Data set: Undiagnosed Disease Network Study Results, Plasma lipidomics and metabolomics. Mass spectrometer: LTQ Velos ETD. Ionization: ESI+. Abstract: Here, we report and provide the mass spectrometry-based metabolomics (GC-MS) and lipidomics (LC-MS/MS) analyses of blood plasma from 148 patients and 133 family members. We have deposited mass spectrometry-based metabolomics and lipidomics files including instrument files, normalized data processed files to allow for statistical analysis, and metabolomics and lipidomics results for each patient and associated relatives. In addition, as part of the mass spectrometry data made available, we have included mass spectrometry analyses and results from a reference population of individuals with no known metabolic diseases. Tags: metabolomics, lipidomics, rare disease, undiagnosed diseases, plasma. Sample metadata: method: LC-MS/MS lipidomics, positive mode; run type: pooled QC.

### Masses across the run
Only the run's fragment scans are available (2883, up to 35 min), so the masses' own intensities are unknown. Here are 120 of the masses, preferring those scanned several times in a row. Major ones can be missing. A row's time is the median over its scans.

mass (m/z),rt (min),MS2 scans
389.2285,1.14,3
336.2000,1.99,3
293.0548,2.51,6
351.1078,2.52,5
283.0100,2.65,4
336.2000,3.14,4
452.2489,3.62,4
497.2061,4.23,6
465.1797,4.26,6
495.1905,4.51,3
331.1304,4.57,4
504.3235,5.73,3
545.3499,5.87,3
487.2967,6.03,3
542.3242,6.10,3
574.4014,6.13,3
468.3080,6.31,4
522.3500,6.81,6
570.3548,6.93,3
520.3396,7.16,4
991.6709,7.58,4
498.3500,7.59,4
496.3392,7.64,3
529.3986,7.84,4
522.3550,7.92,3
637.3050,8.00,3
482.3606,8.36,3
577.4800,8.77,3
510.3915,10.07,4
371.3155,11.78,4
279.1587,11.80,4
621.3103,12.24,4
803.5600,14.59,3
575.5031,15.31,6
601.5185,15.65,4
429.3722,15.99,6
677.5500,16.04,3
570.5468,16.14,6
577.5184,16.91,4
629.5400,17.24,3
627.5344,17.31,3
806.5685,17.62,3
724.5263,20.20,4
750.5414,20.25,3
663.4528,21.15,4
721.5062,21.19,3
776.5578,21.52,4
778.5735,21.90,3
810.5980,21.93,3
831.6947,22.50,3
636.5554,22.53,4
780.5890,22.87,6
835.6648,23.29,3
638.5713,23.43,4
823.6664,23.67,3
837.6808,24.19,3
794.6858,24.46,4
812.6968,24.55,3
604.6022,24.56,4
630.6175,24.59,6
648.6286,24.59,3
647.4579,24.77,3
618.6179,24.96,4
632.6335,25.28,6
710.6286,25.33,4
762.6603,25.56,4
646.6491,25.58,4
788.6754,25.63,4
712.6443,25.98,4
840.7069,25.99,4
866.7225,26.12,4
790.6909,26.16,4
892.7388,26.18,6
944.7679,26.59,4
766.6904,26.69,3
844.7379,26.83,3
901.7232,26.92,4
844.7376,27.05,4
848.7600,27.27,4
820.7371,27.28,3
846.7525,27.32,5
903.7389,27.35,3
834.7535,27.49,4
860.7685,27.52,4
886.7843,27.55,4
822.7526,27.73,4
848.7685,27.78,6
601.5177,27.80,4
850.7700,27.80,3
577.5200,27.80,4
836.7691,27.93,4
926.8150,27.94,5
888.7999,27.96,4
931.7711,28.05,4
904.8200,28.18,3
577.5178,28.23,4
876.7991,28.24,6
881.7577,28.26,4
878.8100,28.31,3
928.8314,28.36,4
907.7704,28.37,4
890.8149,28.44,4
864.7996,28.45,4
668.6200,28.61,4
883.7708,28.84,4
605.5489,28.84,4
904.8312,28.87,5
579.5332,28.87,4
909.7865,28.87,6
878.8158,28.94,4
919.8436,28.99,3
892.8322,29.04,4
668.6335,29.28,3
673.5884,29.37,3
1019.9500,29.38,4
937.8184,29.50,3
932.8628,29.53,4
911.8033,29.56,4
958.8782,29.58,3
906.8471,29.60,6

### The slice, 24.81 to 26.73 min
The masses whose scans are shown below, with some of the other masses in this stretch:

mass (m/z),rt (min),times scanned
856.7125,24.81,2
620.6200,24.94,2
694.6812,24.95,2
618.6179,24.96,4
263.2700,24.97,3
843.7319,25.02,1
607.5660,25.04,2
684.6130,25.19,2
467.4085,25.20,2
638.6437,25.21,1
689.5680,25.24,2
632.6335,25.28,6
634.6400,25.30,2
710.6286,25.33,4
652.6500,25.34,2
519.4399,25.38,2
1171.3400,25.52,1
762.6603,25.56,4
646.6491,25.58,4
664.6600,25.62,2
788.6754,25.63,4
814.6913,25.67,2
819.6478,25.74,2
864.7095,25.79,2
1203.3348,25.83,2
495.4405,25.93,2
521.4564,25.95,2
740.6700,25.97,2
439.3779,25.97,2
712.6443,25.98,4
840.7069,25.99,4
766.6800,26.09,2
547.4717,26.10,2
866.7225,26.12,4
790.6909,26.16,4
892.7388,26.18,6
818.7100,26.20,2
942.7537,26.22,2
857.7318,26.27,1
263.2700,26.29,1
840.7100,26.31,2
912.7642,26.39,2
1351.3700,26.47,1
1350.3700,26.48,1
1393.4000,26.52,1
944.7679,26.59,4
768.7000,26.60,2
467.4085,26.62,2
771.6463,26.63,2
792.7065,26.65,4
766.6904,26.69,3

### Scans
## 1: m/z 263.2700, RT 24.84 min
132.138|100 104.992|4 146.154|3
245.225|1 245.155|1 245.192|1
Tentative composition C14H35N2O2+. (p = 0.74).
Peak formulas, by exact mass: 132.138 C7H18NO+

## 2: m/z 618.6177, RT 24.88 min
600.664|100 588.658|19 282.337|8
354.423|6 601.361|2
Likely inorganic or metal-containing ion. (p = 0.80)

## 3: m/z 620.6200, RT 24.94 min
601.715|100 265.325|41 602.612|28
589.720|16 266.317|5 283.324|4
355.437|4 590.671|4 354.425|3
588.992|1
Likely inorganic or metal-containing ion. This scan alone may not settle the call. (p = 0.78)

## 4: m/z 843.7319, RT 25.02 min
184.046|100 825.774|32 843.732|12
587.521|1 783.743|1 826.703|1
Tentative composition C49H100N2O6P+. This scan alone may not settle the call.

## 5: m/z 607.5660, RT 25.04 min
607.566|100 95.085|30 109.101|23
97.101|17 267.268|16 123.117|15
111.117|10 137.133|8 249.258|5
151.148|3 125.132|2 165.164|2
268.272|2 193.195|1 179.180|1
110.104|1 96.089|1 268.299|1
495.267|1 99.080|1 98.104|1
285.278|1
Composition C39H75O4+; not identified further. (p = 1.00). Class: Glycerolipids.
Peak formulas, by exact mass: 95.085 C7H11+ | 97.101 C7H13+ | 109.101 C8H13+ | 111.117 C8H15+ | 123.117 C9H15+ | 125.132 C9H17+ | 137.133 C10H17+ | 151.148 C11H19+ | 165.164 C12H21+ | 193.195 C14H25+ | 249.258 C18H33+ | 267.268 C18H35O+ | 607.566 C39H75O4+ (precursor)

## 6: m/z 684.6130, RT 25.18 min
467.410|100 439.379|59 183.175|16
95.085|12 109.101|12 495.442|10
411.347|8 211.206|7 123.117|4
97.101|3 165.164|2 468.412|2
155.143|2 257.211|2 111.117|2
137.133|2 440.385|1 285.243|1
[M+NH4]+ of TG 38:0, C41H78O6 (rule-based lipid annotation).
Peak formulas, by exact mass: 95.085 C7H11+ | 109.101 C8H13+ | 123.117 C9H15+ | 183.175 C12H23O+ | 211.206 C14H27O+ | 411.347 C25H47O4+ | 439.379 C27H51O4+ | 467.410 C29H55O4+ | 495.442 C31H59O4+

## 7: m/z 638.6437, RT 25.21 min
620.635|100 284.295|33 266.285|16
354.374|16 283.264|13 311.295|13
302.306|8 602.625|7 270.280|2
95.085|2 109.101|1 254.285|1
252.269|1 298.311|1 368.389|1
Probably Cer 41:0;O2, C41H83NO3, as [M+H]+. (p = 0.82).
Peak formulas, by exact mass: 266.285 C18H36N+ | 283.264 C18H35O2+ | 284.295 C18H38NO+ | 302.306 C18H40NO2+ | 311.295 C20H39O2+ | 354.374 C23H48NO+ | 602.625 C41H80NO+ (2 H2O lost) | 620.635 C41H82NO2+ (H2O lost)

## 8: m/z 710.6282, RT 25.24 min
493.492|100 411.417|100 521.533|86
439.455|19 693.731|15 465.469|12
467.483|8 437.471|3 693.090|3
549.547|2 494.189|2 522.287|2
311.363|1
Composition C43H84NO6+; not identified further. This scan alone may not settle the call.

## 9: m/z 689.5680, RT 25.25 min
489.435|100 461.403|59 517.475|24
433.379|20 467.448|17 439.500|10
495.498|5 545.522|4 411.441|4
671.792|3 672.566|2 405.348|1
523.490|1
Comes out with scan 6, and the two masses fit one molecule, C41H78O6, as [M+NH4]+ there and [M+Na]+ here. So this ion is probably C41H78NaO6+.

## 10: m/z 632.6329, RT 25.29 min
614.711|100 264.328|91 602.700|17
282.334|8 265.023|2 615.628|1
Tentative composition C42H82NO2+. This scan alone may not settle the call. Much of the strong signal is not assigned to this ion.

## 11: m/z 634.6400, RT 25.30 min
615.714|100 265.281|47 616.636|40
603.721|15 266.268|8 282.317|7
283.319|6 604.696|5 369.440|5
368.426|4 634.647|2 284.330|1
Composition C42H82NO2+; not identified further. The selected precursor is its M+2 isotope peak.

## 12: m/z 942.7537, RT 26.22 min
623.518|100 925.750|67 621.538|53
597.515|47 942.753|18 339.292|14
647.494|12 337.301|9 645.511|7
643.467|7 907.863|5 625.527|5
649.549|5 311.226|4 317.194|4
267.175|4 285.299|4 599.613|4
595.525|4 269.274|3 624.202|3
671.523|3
Tentative composition C61H100NO6+. (p = 0.79). Class: Glycerolipids.
Peak formulas, by exact mass: 339.292 C24H37N+• | 621.538 C46H69+ | 623.518 C45H67O+ | 925.750 C61H99NO5+• | 942.753 C61H100NO6+ (precursor)

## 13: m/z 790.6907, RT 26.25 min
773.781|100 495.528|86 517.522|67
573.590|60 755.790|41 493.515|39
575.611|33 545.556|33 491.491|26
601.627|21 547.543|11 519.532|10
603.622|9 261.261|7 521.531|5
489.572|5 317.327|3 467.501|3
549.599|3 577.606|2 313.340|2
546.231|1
Tentative composition C49H92NO6+.

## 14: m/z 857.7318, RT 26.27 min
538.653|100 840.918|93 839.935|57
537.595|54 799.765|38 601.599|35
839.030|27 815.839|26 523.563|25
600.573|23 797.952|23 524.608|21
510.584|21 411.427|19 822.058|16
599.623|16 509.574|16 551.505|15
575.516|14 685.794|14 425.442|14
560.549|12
Tentative composition C53H97N2O6+. Another ion of the same compound would help confirm this.

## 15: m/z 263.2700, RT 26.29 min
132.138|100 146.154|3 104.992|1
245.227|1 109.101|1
Tentative composition C14H35N2O2+. (p = 0.74).
Peak formulas, by exact mass: 132.138 C7H18NO+

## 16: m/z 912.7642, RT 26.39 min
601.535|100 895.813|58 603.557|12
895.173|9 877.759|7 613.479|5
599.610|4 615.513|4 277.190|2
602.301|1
Tentative composition C57H102NO7+. This scan alone may not settle the call.

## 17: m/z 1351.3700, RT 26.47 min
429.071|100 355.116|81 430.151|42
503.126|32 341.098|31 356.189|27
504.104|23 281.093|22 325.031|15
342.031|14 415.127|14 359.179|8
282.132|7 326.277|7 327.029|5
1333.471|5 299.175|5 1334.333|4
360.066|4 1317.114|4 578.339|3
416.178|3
Likely siloxane background ion. This scan alone may not settle the call. (p = 0.93)

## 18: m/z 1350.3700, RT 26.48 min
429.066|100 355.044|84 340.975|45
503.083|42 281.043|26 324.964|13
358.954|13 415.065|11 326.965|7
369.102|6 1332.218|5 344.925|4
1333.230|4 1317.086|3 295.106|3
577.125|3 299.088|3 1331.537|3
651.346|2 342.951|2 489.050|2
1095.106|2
Likely siloxane background ion. This scan alone may not settle the call. (p = 0.93)

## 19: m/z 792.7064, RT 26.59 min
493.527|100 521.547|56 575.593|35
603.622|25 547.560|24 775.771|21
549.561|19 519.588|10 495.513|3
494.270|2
Composition C49H94NO6+; not identified further. This scan alone may not settle the call.

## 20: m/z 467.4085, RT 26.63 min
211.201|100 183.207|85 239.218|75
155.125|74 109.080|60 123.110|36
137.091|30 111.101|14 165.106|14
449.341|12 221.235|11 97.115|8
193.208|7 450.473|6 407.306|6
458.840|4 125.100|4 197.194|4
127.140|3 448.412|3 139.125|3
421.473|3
Tentative composition C29H55O4+. This scan alone may not settle the call. Much of the strong signal is not assigned to this ion.

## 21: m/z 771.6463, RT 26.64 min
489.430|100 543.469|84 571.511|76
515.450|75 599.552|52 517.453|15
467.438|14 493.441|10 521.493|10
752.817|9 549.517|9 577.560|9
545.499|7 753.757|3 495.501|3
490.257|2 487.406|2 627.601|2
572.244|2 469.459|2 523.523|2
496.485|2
Composition C47H88NaO6+; not identified further. This scan alone may not settle the call.

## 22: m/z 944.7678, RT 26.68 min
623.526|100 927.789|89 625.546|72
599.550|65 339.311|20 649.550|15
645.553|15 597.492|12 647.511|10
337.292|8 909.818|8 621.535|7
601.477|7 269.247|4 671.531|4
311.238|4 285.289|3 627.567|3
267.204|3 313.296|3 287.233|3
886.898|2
Tentative composition C61H102NO6+.

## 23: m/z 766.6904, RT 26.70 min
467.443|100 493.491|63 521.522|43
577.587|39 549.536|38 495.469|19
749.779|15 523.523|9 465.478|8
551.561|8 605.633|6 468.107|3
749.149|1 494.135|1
Composition C47H92NO6+; not identified further. This scan alone may not settle the call.

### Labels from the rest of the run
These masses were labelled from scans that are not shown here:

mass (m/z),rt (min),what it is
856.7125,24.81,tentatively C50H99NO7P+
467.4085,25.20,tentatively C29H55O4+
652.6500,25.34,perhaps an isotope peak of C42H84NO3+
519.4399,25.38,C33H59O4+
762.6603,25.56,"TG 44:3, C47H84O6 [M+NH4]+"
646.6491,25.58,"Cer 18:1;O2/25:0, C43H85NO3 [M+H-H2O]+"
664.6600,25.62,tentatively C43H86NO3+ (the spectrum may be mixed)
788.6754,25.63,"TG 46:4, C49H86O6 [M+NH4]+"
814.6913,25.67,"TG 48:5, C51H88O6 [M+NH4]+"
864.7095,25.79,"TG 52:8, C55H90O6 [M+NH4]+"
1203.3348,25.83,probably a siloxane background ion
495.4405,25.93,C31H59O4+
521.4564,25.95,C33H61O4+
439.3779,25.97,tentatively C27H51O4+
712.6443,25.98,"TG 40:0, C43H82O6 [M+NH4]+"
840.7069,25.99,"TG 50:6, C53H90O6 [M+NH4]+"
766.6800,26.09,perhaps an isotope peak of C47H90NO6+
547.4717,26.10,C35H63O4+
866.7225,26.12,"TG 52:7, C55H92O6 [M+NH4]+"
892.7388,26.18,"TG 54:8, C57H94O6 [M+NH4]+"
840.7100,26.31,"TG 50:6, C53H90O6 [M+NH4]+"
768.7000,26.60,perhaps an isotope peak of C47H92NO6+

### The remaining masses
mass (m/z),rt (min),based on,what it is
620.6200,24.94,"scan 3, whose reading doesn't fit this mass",unassigned
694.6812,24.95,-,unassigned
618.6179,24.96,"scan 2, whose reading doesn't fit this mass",unassigned
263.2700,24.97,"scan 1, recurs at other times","tentatively C14H35N2O2+ (perhaps background, or a peak's tail)"
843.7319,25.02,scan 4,tentatively C49H100N2O6P+
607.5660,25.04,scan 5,C39H75O4+
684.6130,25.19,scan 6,"TG 38:0, C41H78O6 [M+NH4]+"
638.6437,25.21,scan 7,"likely Cer 41:0;O2, C41H83NO3 [M+H]+"
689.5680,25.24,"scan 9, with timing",probably [M+Na]+ of the molecule that gives 684.6130 (TG 38:0)
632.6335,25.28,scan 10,tentatively C42H82NO2+ (the spectrum may be mixed)
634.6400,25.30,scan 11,perhaps an isotope peak of C42H82NO2+
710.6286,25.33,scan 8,probably C43H84NO6+
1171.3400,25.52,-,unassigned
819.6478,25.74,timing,probably [M+Na]+ of the molecule that gives 814.6913 (TG 48:5)
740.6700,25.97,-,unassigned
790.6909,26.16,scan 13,tentatively C49H92NO6+
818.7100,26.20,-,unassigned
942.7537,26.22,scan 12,tentatively C61H100NO6+
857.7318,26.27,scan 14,tentatively C53H97N2O6+
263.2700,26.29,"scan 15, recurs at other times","tentatively C14H35N2O2+ (perhaps background, or a peak's tail)"
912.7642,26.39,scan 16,tentatively C57H102NO7+
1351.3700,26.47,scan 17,probably a siloxane background ion
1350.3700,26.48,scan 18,probably a siloxane background ion
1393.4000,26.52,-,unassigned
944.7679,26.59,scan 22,tentatively C61H102NO6+
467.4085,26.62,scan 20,tentatively C29H55O4+ (the spectrum may be mixed)
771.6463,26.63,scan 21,probably C47H88NaO6+
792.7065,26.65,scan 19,probably C49H94NO6+
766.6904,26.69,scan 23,probably C47H92NO6+

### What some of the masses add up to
- At 25.19 min, 2 masses probably come from one molecule, TG 38:0 (C41H78O6): 684.6130 [M+NH4]+ and 689.5680 [M+Na]+.
- At 25.67 min, 2 masses probably come from one molecule, TG 48:5 (C51H88O6): 814.6913 [M+NH4]+ and 819.6478 [M+Na]+.